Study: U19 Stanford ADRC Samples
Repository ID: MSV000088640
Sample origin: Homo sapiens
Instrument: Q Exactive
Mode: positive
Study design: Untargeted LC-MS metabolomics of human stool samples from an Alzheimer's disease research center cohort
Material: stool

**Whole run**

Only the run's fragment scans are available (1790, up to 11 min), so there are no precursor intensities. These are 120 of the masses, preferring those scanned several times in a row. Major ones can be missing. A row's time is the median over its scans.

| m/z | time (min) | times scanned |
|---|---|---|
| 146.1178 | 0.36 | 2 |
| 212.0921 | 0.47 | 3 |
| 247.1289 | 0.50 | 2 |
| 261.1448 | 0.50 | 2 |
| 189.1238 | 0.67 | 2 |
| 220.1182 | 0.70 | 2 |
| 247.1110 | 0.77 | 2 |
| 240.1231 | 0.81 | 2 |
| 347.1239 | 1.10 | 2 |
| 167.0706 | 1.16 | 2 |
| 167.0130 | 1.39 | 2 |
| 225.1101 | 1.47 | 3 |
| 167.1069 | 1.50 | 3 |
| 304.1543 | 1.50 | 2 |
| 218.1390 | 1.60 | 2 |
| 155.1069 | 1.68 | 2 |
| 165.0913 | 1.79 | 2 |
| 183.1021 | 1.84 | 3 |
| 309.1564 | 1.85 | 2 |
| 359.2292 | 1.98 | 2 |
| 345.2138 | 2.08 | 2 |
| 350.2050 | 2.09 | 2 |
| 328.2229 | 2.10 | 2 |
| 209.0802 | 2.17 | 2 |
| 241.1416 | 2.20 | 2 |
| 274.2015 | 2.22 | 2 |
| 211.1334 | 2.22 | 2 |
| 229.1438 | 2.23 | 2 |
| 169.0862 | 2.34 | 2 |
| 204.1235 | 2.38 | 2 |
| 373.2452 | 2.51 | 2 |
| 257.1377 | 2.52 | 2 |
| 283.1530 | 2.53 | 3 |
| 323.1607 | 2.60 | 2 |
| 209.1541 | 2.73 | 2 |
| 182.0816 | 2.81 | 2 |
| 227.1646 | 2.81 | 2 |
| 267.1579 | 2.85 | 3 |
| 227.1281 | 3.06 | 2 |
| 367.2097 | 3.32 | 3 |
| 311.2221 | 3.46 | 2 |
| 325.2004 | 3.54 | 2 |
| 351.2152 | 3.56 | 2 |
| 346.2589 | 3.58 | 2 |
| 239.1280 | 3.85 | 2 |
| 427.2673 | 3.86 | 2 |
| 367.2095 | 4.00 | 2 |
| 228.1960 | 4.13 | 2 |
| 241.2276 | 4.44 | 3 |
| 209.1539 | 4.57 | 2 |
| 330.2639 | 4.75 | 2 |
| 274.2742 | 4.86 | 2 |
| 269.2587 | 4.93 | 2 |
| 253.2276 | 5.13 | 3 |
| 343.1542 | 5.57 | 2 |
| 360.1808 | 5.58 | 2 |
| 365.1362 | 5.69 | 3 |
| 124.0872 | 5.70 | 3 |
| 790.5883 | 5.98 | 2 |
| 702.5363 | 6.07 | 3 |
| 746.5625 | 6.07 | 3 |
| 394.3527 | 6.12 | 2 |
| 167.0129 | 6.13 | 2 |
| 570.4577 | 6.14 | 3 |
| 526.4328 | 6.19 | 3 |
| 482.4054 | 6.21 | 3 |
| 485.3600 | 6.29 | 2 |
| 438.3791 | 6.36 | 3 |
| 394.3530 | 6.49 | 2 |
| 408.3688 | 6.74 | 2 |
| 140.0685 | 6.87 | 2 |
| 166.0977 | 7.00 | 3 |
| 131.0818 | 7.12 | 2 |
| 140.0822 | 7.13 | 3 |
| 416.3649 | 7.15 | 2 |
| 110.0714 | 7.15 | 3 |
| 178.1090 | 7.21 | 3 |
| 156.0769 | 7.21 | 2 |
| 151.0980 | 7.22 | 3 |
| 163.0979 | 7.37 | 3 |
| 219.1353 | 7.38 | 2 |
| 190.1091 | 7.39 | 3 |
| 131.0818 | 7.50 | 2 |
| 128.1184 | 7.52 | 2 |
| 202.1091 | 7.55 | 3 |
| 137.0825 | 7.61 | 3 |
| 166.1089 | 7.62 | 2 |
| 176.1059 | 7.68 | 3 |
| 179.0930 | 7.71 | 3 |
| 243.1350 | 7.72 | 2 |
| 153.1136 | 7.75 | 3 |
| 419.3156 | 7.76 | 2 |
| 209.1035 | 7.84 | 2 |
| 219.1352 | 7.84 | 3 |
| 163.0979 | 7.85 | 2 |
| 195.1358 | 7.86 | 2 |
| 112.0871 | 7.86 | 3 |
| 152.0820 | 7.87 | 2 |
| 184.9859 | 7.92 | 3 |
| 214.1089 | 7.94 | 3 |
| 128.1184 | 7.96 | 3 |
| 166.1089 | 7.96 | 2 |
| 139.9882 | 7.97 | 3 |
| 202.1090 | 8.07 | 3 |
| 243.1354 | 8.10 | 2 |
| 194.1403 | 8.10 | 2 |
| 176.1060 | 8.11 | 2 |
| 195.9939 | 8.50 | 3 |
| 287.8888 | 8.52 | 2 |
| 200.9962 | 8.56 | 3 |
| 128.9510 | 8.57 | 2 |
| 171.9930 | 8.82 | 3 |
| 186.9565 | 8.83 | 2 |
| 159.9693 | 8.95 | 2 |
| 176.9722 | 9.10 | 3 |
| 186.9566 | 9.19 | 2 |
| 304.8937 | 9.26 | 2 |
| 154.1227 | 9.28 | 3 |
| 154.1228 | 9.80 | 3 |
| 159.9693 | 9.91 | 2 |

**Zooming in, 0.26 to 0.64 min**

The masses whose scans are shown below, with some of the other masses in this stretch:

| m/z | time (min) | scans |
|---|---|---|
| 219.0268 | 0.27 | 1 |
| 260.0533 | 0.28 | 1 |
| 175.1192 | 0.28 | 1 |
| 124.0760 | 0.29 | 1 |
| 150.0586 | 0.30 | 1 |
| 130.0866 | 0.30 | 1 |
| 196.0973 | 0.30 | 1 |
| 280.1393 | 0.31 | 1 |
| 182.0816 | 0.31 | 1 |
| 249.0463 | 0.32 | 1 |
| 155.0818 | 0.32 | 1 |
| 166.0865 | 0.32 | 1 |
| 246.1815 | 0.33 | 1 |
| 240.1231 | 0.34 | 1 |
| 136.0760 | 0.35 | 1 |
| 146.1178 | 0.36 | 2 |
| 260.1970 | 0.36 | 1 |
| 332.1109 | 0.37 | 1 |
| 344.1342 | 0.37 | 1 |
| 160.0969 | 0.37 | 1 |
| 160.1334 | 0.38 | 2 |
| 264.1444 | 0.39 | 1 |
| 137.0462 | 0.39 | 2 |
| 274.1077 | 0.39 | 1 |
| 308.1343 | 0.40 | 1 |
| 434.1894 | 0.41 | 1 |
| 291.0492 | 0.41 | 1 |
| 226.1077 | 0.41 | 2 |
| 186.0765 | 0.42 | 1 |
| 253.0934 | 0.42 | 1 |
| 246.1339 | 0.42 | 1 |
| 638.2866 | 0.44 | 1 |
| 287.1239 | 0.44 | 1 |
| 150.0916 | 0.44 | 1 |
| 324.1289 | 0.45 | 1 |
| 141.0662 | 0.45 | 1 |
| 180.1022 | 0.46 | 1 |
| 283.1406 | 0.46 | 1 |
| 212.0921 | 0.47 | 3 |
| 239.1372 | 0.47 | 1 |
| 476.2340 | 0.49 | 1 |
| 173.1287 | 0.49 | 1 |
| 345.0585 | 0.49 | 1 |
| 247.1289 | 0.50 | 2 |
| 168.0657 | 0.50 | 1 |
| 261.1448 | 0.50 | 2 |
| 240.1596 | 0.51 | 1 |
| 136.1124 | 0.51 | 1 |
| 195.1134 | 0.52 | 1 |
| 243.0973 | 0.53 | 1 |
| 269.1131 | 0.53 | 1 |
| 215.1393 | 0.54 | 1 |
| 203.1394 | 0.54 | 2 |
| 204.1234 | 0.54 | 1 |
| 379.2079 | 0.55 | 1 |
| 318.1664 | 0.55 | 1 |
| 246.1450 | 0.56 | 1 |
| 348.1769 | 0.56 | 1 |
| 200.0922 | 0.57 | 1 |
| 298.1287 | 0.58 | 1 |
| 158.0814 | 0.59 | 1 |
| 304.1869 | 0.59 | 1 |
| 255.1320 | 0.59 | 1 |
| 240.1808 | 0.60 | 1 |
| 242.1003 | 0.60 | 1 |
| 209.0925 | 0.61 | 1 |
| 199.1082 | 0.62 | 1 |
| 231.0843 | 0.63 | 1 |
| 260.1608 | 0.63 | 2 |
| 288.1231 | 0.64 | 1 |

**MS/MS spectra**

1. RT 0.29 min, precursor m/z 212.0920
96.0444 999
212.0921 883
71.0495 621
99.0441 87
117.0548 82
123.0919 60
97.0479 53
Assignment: Likely formula C10H13NO4 ([M+H]+, ion C10H14NO4+).
Assigned peaks:
  71.0495 C4H7O+
  96.0444 C5H6NO+
  99.0441 C5H7O2+
  117.0548 C5H9O3+ loss of C5H5NO
  212.0921 precursor

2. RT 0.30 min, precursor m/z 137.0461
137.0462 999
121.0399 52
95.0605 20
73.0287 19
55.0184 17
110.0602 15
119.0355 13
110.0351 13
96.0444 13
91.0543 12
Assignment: The ion is C5H5N4O+.

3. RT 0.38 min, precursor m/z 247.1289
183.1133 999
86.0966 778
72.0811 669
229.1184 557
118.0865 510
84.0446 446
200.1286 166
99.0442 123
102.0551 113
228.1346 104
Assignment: Likely formula C10H18N2O5 ([M+H]+, ion C10H19N2O5+). Class: Carboxylic acids and derivatives.
Assigned peaks:
  72.0811 C4H10N+
  84.0446 C4H6NO+
  86.0966 C5H12N+
  99.0442 C5H7O2+
  102.0551 C4H8NO2+
  118.0865 C5H12NO2+
  183.1133 C9H15N2O2+ loss of CH2O2 + H2O
  229.1184 C10H17N2O4+ loss of H2O
Ranked candidates for C10H18N2O5 [M+H]+:
  0.49 H-glu-val-oh, CC(C)C(NC(=O)C(N)CCC(=O)O)C(=O)O
  0.09 gamma-glutamylvaline, CC(C)C(NC(=O)CCC(N)C(=O)O)C(=O)O
  0.42 other

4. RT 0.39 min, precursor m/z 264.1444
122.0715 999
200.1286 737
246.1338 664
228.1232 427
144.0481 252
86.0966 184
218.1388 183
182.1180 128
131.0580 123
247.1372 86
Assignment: Likely formula C11H21NO6 ([M+H]+, ion C11H22NO6+). Class: Carboxylic acids and derivatives.
Assigned peaks:
  86.0966 C5H12N+
  182.1180 C10H16NO2+
  200.1286 C10H18NO3+ loss of CH2O2 + H2O
  218.1388 C10H20NO4+ loss of CH2O2
  228.1232 C11H18NO4+ loss of 2 H2O
  246.1338 C11H20NO5+ loss of H2O
Ranked candidates for C11H21NO6 [M+H]+:
  0.19 CC(C)CC(NCC(=O)C(O)C(O)CO)C(=O)O
  0.06 CC(C)CC(NCC1(O)OCC(O)C1O)C(=O)O (in silico)
  0.75 other

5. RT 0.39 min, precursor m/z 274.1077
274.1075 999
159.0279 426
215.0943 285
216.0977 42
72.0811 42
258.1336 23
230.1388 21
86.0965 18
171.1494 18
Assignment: Tentative composition C15H16NO4+. This spectrum alone may not be enough to confirm it.

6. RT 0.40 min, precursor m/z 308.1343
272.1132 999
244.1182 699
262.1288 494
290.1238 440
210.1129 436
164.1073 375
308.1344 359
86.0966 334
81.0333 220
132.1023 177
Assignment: Likely formula C12H21NO8 ([M+H]+, ion C12H22NO8+). Class: Carboxylic acids and derivatives.
Assigned peaks:
  81.0333 C5H5O+
  86.0966 C5H12N+
  132.1023 C6H14NO2+
  164.1073 C10H14NO+
  210.1129 C11H16NO3+
  244.1182 C11H18NO5+ loss of CH2O2 + H2O
  262.1288 C11H20NO6+ loss of CH2O2
  272.1132 C12H18NO6+ loss of 2 H2O
  290.1238 C12H20NO7+ loss of H2O
  308.1344 precursor
Ranked candidates for C12H21NO8 [M+H]+:
  0.14 CC(C)CC(NC(=O)C1OC(O)C(O)C(O)C1O)C(=O)O (in silico)
  0.03 CCC(C)C(NC(=O)C1OC(O)C(O)C(O)C1O)C(=O)O (in silico)
  0.83 other

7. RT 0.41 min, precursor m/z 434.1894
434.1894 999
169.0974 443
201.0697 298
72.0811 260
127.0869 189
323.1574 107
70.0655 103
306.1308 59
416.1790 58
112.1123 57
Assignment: Likely formula C17H31N5O4S2 ([M+H]+, ion C17H32N5O4S2+). Class: Carboxylic acids and derivatives.
Assigned peaks:
  70.0655 C4H8N+
  72.0811 C4H10N+
  112.1123 C7H14N+
  127.0869 C6H11N2O+
  169.0974 C8H13N2O2+
  306.1308 C12H24N3O2S2+
  323.1574 C12H27N4O2S2+
  416.1790 C17H30N5O3S2+ loss of H2O
  434.1894 precursor

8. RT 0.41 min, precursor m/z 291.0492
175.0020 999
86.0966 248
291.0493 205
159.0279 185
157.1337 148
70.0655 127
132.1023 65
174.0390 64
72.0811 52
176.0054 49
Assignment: [M+K]+ of C10H12N4O4; best candidate, uncertain: Deoxyinosine, O=c1[nH]cnc2c1ncn2C1CC(O)C(CO)O1.
Assigned peaks:
  70.0655 C4H8N+
  72.0811 C4H10N+
  291.0493 precursor
Ranked candidates for C10H12N4O4 [M+K]+:
  0.55 Deoxyinosine, O=c1[nH]cnc2c1ncn2C1CC(O)C(CO)O1
  0.45 other

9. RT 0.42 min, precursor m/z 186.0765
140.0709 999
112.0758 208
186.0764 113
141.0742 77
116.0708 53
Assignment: The ion is C8H12NO4+.
Assigned peaks:
  112.0758 C6H10NO+ loss of C2H2O3
  116.0708 C5H10NO2+ loss of C3H2O2
  140.0709 C7H10NO2+ loss of CH2O2
  186.0764 precursor
Ranked candidates for C8H11NO4 [M+H]+:
  0.23 1-(2-oxopropanoyl)pyrrolidine-2-carboxylic acid, CC(=O)C(=O)N1CCCC1C(=O)O
  0.77 other

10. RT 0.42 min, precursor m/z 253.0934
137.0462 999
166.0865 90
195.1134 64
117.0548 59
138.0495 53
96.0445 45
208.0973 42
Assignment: Comes out with scan 8, and together they fit one molecule, C10H12N4O4, as [M+K]+ there and [M+H]+ here. [M+H]+ of C10H12N4O4; probably Deoxyinosine, O=c1[nH]cnc2c1ncn2C1CC(O)C(CO)O1 or a near isomer. Class: Purine nucleosides.
Assigned peaks:
  96.0445 C5H6NO+
  117.0548 C5H9O3+
  137.0462 C5H5N4O+
  166.0865 C9H12NO2+ loss of CHN3O2
Ranked candidates for C10H12N4O4 [M+H]+:
  0.37 Deoxyinosine, O=c1[nH]cnc2c1ncn2C1CC(O)C(CO)O1
  0.63 other

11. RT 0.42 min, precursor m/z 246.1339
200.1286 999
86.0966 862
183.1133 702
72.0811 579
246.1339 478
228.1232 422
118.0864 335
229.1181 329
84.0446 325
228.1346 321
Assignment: The ion is C11H20NO5+. Class: Carboxylic acids and derivatives.
Assigned peaks:
  72.0811 C4H10N+
  84.0446 C4H6NO+
  86.0966 C5H12N+
  118.0864 C5H12NO2+
  200.1286 C10H18NO3+ loss of CH2O2
  228.1232 C11H18NO4+ loss of H2O
  246.1339 precursor

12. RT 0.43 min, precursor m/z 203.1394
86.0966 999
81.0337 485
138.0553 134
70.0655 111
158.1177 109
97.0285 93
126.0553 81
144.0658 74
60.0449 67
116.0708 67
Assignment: Likely formula C9H18N2O3 ([M+H]+, ion C9H19N2O3+).
Assigned peaks:
  60.0449 C2H6NO+
  70.0655 C4H8N+
  81.0337 C5H5O+
  86.0966 C5H12N+
  97.0285 C5H5O2+
  116.0708 C5H10NO2+ loss of C4H9NO
  126.0553 C6H8NO2+
  144.0658 C6H10NO3+ loss of C3H9N
  158.1177 C8H16NO2+ loss of CH3NO

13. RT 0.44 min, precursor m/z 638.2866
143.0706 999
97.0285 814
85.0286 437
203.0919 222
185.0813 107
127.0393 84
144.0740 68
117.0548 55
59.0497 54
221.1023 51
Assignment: Likely formula C24H44O18 ([M+NH4]+, ion C24H48NO18+). Class: Organooxygen compounds.
Assigned peaks:
  59.0497 C3H7O+
  85.0286 C4H5O2+
  97.0285 C5H5O2+
  117.0548 C5H9O3+
  127.0393 C6H7O3+
  143.0706 C7H11O3+
  185.0813 C9H13O4+
  203.0919 C9H15O5+
  221.1023 C9H17O6+

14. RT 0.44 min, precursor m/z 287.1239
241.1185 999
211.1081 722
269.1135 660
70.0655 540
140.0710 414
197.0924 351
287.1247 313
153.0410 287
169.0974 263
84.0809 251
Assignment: Likely formula C12H18N2O6 ([M+H]+, ion C12H19N2O6+). Class: Carboxylic acids and derivatives.
Assigned peaks:
  70.0655 C4H8N+
  84.0809 C5H10N+
  140.0710 C7H10NO2+
  169.0974 C8H13N2O2+
  197.0924 C9H13N2O3+ loss of C3H6O3
  211.1081 C10H15N2O3+ loss of C2H4O3
  241.1185 C11H17N2O4+ loss of CH2O2
  269.1135 C12H17N2O5+ loss of H2O
  287.1247 precursor

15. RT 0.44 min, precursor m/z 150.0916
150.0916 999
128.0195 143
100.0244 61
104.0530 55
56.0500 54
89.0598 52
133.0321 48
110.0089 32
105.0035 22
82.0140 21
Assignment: Tentative composition C9H12NO+. A better scan would help confirm this.

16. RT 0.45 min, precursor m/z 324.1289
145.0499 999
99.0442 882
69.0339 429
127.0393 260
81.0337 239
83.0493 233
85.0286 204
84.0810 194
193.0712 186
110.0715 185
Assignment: Likely formula C12H18O9 ([M+NH4]+, ion C12H22NO9+).
Assigned peaks:
  69.0339 C4H5O+
  81.0337 C5H5O+
  83.0493 C5H7O+
  85.0286 C4H5O2+
  99.0442 C5H7O2+
  127.0393 C6H7O3+
  145.0499 C6H9O4+
  193.0712 C7H13O6+

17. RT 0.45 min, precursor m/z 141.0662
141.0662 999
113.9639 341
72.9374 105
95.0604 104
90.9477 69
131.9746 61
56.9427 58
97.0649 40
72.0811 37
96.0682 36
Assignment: Tentative composition C6H9N2O2+.

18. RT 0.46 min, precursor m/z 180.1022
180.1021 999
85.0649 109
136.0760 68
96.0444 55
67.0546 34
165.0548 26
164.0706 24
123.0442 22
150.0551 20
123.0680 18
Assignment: The ion is C10H14NO2+.
Assigned peaks:
  67.0546 C5H7+
  85.0649 C5H9O+ loss of C5H5NO
  96.0444 C5H6NO+ loss of C5H8O
  123.0442 C7H7O2+ loss of C3H7N
  123.0680 C7H9NO+•
  136.0760 C8H10NO+ loss of C2H4O
  150.0551 C8H8NO2+ loss of C2H6
  164.0706 C9H10NO2+ loss of CH4
  180.1021 precursor

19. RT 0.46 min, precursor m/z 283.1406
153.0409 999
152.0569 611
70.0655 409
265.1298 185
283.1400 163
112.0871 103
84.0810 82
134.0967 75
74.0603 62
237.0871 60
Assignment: Tentative composition C12H19N4O4+.
Assigned peaks:
  70.0655 C4H8N+
  74.0603 C3H8NO+
  84.0810 C5H10N+
  112.0871 C5H10N3+
  134.0967 C9H12N+
  153.0409 C5H5N4O2+
  237.0871 C11H13N2O4+ loss of CH6N2
  265.1298 C12H17N4O3+ loss of H2O
  283.1400 precursor

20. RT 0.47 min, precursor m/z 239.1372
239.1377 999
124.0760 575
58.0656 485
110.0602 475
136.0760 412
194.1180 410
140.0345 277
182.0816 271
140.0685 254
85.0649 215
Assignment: Tentative composition C10H20N2NaO3+. A better scan would help confirm this.
Assigned peaks:
  58.0656 C3H8N+
  85.0649 C5H9O+
  110.0602 C6H8NO+
  124.0760 C7H10NO+
  136.0760 C8H10NO+
  140.0685 C5H11NNaO2+ loss of C5H9NO
  239.1377 precursor

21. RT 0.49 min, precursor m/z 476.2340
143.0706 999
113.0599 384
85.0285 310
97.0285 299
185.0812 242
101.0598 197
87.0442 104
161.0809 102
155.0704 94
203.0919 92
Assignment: Likely formula C18H34O13 ([M+NH4]+, ion C18H38NO13+).
Assigned peaks:
  85.0285 C4H5O2+
  87.0442 C4H7O2+
  97.0285 C5H5O2+
  101.0598 C5H9O2+
  113.0599 C6H9O2+
  143.0706 C7H11O3+
  155.0704 C8H11O3+
  161.0809 C7H13O4+
  185.0812 C9H13O4+
  203.0919 C9H15O5+

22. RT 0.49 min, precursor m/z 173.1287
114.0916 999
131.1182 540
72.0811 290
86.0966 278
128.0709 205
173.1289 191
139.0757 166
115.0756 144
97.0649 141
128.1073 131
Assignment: C8H16N2O2, [M+H]+: N-(4-acetamidobutyl)acetamide or an isomer (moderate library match). CC(=O)NCCCCNC(C)=O. Class: Carboxylic acids and derivatives.
Assigned peaks:
  72.0811 C4H10N+
  86.0966 C5H12N+ loss of C3H5NO2
  114.0916 C6H12NO+ loss of C2H5NO
  128.0709 C6H10NO2+ loss of C2H7N
  128.1073 C7H14NO+ loss of CH3NO
  131.1182 C6H15N2O+ loss of C2H2O
  173.1289 precursor

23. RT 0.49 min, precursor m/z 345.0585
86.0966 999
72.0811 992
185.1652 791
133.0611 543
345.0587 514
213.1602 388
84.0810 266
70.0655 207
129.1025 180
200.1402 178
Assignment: Appears at about the same time as scan 16, and together they fit one molecule, C12H18O9, as [M+NH4]+ there and [M+K]+ here. Going by this scan only: By mass alone: 129.1025 C6H13N2O+, 86.0966 C5H12N+, 84.0810 C5H10N+, 72.0811 C4H10N+, 70.0655 C4H8N+. No confident formula. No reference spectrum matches.

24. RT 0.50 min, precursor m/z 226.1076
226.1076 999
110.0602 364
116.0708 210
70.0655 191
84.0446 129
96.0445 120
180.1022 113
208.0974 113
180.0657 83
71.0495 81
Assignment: Likely formula C11H15NO4 ([M+H]+, ion C11H16NO4+).
Assigned peaks:
  70.0655 C4H8N+
  71.0495 C4H7O+
  84.0446 C4H6NO+
  96.0445 C5H6NO+
  110.0602 C6H8NO+
  116.0708 C5H10NO2+
  180.0657 C9H10NO3+ loss of C2H6O
  180.1022 C10H14NO2+ loss of CH2O2
  208.0974 C11H14NO3+ loss of H2O
  226.1076 precursor

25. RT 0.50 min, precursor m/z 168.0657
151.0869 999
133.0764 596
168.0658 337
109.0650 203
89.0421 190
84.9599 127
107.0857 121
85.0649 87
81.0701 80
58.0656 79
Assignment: Tentative composition C8H10NO3+. Much of the strong signal is not assigned to this ion.

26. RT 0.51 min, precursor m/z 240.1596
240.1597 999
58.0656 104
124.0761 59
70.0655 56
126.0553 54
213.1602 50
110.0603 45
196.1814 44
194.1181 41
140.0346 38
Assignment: Tentative composition C13H22NO3+.
Assigned peaks:
  58.0656 C3H8N+
  70.0655 C4H8N+
  110.0603 C6H8NO+
  124.0761 C7H10NO+
  126.0553 C6H8NO2+
  140.0346 C6H6NO3+
  194.1181 C11H16NO2+ loss of C2H6O
  240.1597 precursor

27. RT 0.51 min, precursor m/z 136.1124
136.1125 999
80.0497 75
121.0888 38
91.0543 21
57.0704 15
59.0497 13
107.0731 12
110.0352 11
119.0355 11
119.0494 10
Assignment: The ion is C9H14N+.
Assigned peaks:
  57.0704 C4H9+ loss of C5H5N
  80.0497 C5H6N+ loss of C4H8
  91.0543 C7H7+ loss of C2H7N
  107.0731 C7H9N+•
  121.0888 C8H11N+•
  136.1125 precursor

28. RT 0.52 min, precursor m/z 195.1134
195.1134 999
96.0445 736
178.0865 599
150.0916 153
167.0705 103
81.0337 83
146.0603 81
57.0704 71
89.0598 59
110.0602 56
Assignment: The ion is C10H15N2O2+.
Assigned peaks:
  57.0704 C4H9+
  81.0337 C5H5O+
  96.0445 C5H6NO+ loss of C5H9NO
  110.0602 C6H8NO+ loss of C4H7NO
  146.0603 C9H8NO+
  150.0916 C9H12NO+ loss of CH3NO
  178.0865 C10H12NO2+ loss of NH3
  195.1134 precursor

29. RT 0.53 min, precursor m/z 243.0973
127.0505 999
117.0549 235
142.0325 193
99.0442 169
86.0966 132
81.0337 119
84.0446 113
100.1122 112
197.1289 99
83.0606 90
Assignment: [M+H]+ of C10H14N2O5, probably Thymidine, Cc1cn(C2CC(O)C(CO)O2)c(=O)[nH]c1=O. Class: Pyrimidine nucleosides.
Assigned peaks:
  81.0337 C5H5O+
  83.0606 C4H7N2+
  84.0446 C4H6NO+
  86.0966 C5H12N+
  99.0442 C5H7O2+
  117.0549 C5H9O3+ from *C1CC(O)C(CO)O1
  127.0505 C5H7N2O2+ from *n1cc(C)c(=O)[nH]c1=O
Ranked candidates for C10H14N2O5 [M+H]+:
  0.75 Thymidine, Cc1cn(C2CC(O)C(CO)O2)c(=O)[nH]c1=O
  0.04 CC=C1C(=O)NC(=O)N1C1CC(O)C(CO)O1
  0.21 other

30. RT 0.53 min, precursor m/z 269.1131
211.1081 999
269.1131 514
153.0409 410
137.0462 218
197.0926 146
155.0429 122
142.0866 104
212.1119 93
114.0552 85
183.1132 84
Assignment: Likely formula C12H16N2O5 ([M+H]+, ion C12H17N2O5+). A better scan would help confirm this.
Assigned peaks:
  114.0552 C5H8NO2+
  142.0866 C7H12NO2+
  183.1132 C9H15N2O2+ loss of C3H2O3
  197.0926 C9H13N2O3+ loss of C3H4O2
  211.1081 C10H15N2O3+ loss of C2H2O2
  269.1131 precursor

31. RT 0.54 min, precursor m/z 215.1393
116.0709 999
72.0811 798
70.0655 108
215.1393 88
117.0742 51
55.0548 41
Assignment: Level 2: Valylproline | C10H18N2O3 | [M+H]+ | CC(C)C(N)C(=O)N1CCCC1C(=O)O. Class: Organic acids and derivatives / Carboxylic acids and derivatives.
Assigned peaks:
  55.0548 C4H7+
  70.0655 C4H8N+ pyrrolinium (proline/pyrrolidine immonium)
  72.0811 C4H10N+ valine immonium
  116.0709 C5H10NO2+ from *N1CCCC1C(=O)O
  215.1393 precursor

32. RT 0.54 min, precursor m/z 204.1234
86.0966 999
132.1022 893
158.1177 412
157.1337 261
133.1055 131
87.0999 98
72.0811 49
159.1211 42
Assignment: The ion is C9H18NO4+. Class: Carboxylic acids and derivatives.
Assigned peaks:
  72.0811 C4H10N+
  86.0966 C5H12N+
  132.1022 C6H14NO2+ loss of C3H4O2
  158.1177 C8H16NO2+ loss of CH2O2

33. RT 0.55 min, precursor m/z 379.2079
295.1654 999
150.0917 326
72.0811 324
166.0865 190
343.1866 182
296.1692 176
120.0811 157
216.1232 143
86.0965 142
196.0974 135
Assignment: Likely formula C16H30N2O8 ([M+H]+, ion C16H31N2O8+). Class: Carboxylic acids and derivatives.
Assigned peaks:
  72.0811 C4H10N+
  86.0965 C5H12N+
  120.0811 C8H10N+
  150.0917 C9H12NO+
  166.0865 C9H12NO2+
  196.0974 C10H14NO3+
  216.1232 C10H18NO4+
  295.1654 C15H23N2O4+
  343.1866 C16H27N2O6+ loss of 2 H2O
Ranked candidates for C16H30N2O8 [M+H]+:
  0.12 CC(C)C(NC(=O)C(NCC(=O)C(O)C(O)C(O)CO)C(C)C)C(=O)O (in silico)
  0.04 CC(C)C(NC(=O)C(NCC1(O)OC(CO)C(O)C1O)C(C)C)C(=O)O (in silico)
  0.84 other

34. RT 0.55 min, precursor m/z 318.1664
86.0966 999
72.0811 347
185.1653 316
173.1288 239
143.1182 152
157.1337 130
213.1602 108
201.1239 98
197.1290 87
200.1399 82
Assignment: Likely formula C13H23N3O6 ([M+H]+, ion C13H24N3O6+). Class: Polypeptides.
Assigned peaks:
  72.0811 C4H10N+
  86.0966 C5H12N+
  143.1182 C7H15N2O+
  157.1337 C8H17N2O+
  173.1288 C8H17N2O2+
  185.1653 C10H21N2O+
  197.1290 C10H17N2O2+
  200.1399 C9H18N3O2+
  201.1239 C9H17N2O3+
  213.1602 C11H21N2O2+

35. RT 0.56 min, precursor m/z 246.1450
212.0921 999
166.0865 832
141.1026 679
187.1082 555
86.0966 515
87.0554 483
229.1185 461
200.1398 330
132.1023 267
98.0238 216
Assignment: Likely formula C10H19N3O4 ([M+H]+, ion C10H20N3O4+). Class: Carboxylic acids and derivatives.
Assigned peaks:
  86.0966 C5H12N+
  87.0554 C3H7N2O+
  98.0238 C4H4NO2+
  132.1023 C6H14NO2+
  141.1026 C7H13N2O+
  166.0865 C9H12NO2+
  187.1082 C8H15N2O3+ loss of C2H5NO
  200.1398 C9H18N3O2+ loss of CH2O2
  229.1185 C10H17N2O4+ loss of NH3
Ranked candidates for C10H19N3O4 [M+H]+:
  0.18 Asparaginyl-Isoleucine, CCC(C)C(NC(=O)C(N)CC(N)=O)C(=O)O
  0.04 Asn-Leu, CC(C)CC(NC(=O)C(N)CC(N)=O)C(=O)O
  0.78 other

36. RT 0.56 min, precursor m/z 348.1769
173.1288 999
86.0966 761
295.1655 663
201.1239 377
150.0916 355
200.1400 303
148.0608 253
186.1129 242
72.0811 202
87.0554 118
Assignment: Likely formula C14H25N3O7 ([M+H]+, ion C14H26N3O7+). Class: Polypeptides.
Assigned peaks:
  72.0811 C4H10N+
  86.0966 C5H12N+
  87.0554 C3H7N2O+
  148.0608 C5H10NO4+
  150.0916 C9H12NO+
  173.1288 C8H17N2O2+
  186.1129 C9H16NO3+
  200.1400 C9H18N3O2+
  201.1239 C9H17N2O3+

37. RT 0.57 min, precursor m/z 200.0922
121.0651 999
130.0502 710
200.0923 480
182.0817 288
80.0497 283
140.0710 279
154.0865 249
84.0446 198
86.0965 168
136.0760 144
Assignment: The ion is C9H14NO4+.
Assigned peaks:
  80.0497 C5H6N+
  84.0446 C4H6NO+
  86.0965 C5H12N+
  121.0651 C8H9O+ loss of CH5NO3
  130.0502 C5H8NO3+ loss of C4H6O
  136.0760 C8H10NO+ loss of CH2O2 + H2O
  140.0710 C7H10NO2+ loss of C2H4O2
  154.0865 C8H12NO2+ loss of CH2O2
  182.0817 C9H12NO3+ loss of H2O
  200.0923 precursor

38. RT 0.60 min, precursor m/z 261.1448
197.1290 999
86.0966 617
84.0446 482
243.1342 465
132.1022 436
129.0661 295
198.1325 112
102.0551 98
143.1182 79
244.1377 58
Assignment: Likely formula C11H20N2O5 ([M+H]+, ion C11H21N2O5+). Class: Carboxylic acids and derivatives.
Assigned peaks:
  84.0446 C4H6NO+
  86.0966 C5H12N+
  102.0551 C4H8NO2+
  129.0661 C5H9N2O2+
  132.1022 C6H14NO2+
  143.1182 C7H15N2O+
  197.1290 C10H17N2O2+ loss of CH2O2 + H2O
  243.1342 C11H19N2O4+ loss of H2O
Ranked candidates for C11H20N2O5 [M+H]+:
  0.43 glutamylisoleucine, CCC(C)C(NC(=O)C(N)CCC(=O)O)C(=O)O
  0.03 Glu-Leu, CC(C)CC(NC(=O)C(N)CCC(=O)O)C(=O)O
  0.03 gamma-Glu-Ile, CCC(C)C(NC(=O)CCC(N)C(=O)O)C(=O)O
  0.51 other

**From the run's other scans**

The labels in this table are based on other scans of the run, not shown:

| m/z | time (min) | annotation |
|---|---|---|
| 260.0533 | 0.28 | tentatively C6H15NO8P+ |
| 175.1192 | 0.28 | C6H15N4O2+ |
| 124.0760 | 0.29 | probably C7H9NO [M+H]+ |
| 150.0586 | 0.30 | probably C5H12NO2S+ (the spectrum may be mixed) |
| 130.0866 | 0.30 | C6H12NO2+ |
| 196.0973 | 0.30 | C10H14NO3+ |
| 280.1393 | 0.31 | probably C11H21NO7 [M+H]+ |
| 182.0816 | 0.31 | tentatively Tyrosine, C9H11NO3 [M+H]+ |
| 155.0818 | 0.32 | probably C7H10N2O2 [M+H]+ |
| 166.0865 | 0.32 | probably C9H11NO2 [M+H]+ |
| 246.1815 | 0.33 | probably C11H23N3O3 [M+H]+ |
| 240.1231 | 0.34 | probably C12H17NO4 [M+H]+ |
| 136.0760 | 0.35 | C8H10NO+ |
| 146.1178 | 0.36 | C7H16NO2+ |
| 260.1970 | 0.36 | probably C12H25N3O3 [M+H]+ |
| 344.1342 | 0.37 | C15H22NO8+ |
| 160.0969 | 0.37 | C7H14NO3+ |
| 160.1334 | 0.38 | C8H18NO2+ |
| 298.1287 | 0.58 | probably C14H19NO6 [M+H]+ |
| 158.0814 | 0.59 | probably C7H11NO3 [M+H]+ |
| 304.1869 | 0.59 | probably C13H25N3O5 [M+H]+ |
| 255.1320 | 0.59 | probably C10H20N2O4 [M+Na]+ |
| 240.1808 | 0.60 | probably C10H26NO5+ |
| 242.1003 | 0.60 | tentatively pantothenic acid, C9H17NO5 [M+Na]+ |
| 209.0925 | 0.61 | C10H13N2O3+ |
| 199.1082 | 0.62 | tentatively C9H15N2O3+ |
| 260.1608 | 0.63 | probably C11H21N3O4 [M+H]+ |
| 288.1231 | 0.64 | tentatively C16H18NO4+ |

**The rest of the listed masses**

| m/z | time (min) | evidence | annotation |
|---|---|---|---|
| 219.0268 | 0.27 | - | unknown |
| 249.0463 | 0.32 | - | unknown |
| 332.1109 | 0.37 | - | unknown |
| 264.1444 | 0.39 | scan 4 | probably C11H21NO6 [M+H]+ |
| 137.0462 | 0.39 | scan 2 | probably C5H5N4O+ |
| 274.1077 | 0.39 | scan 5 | tentatively C15H16NO4+ |
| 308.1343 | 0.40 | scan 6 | probably C12H21NO8 [M+H]+ |
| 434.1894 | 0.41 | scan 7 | probably C17H31N5O4S2 [M+H]+ |
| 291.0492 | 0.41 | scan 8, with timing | probably [M+K]+ of the molecule that gives 253.0934 (likely Deoxyinosine or an isomer) |
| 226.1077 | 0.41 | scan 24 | probably C11H15NO4 [M+H]+ |
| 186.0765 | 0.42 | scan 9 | C8H12NO4+ |
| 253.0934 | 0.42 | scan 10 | likely Deoxyinosine or an isomer, C10H12N4O4 [M+H]+ |
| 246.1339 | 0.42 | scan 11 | C11H20NO5+ |
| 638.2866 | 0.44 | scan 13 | probably C24H44O18 [M+NH4]+ |
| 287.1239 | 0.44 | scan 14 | probably C12H18N2O6 [M+H]+ |
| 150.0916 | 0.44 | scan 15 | tentatively C9H12NO+ |
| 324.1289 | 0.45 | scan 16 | probably C12H18O9 [M+NH4]+ |
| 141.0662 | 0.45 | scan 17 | tentatively C6H9N2O2+ |
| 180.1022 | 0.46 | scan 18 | C10H14NO2+ |
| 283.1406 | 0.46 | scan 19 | tentatively C12H19N4O4+ |
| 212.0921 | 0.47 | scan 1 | probably C10H13NO4 [M+H]+ |
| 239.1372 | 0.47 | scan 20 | tentatively C10H20N2NaO3+ |
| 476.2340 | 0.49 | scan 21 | probably C18H34O13 [M+NH4]+ |
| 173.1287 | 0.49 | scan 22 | tentatively N-(4-acetamidobutyl)acetamide or an isomer, C8H16N2O2 [M+H]+ |
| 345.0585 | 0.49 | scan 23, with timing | probably [M+K]+ of the molecule that gives 324.1289 (C12H18O9) |
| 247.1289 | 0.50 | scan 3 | probably C10H18N2O5 [M+H]+ |
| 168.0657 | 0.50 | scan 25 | tentatively C8H10NO3+ (the spectrum may be mixed) |
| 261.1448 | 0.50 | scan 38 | probably C11H20N2O5 [M+H]+ |
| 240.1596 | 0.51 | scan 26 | tentatively C13H22NO3+ |
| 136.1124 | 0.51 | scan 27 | C9H14N+ |
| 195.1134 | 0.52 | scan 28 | C10H15N2O2+ |
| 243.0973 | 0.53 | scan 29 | likely Thymidine, C10H14N2O5 [M+H]+ |
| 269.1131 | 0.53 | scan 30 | probably C12H16N2O5 [M+H]+ |
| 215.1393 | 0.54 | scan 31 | putatively Valylproline, C10H18N2O3 [M+H]+ |
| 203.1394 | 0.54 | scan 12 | probably C9H18N2O3 [M+H]+ |
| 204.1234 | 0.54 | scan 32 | C9H18NO4+ |
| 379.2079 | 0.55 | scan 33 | probably C16H30N2O8 [M+H]+ |
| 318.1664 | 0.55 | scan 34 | probably C13H23N3O6 [M+H]+ |
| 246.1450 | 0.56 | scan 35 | probably C10H19N3O4 [M+H]+ |
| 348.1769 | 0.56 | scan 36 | probably C14H25N3O7 [M+H]+ |
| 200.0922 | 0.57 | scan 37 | C9H14NO4+ |
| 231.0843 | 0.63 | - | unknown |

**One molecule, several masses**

- At 0.42 min, 2 masses probably come from one molecule, likely Deoxyinosine or an isomer (C10H12N4O4): 253.0934 [M+H]+ and 291.0492 [M+K]+.
- At 0.45 min, 2 masses probably come from one molecule, C12H18O9: 324.1289 [M+NH4]+ and 345.0585 [M+K]+.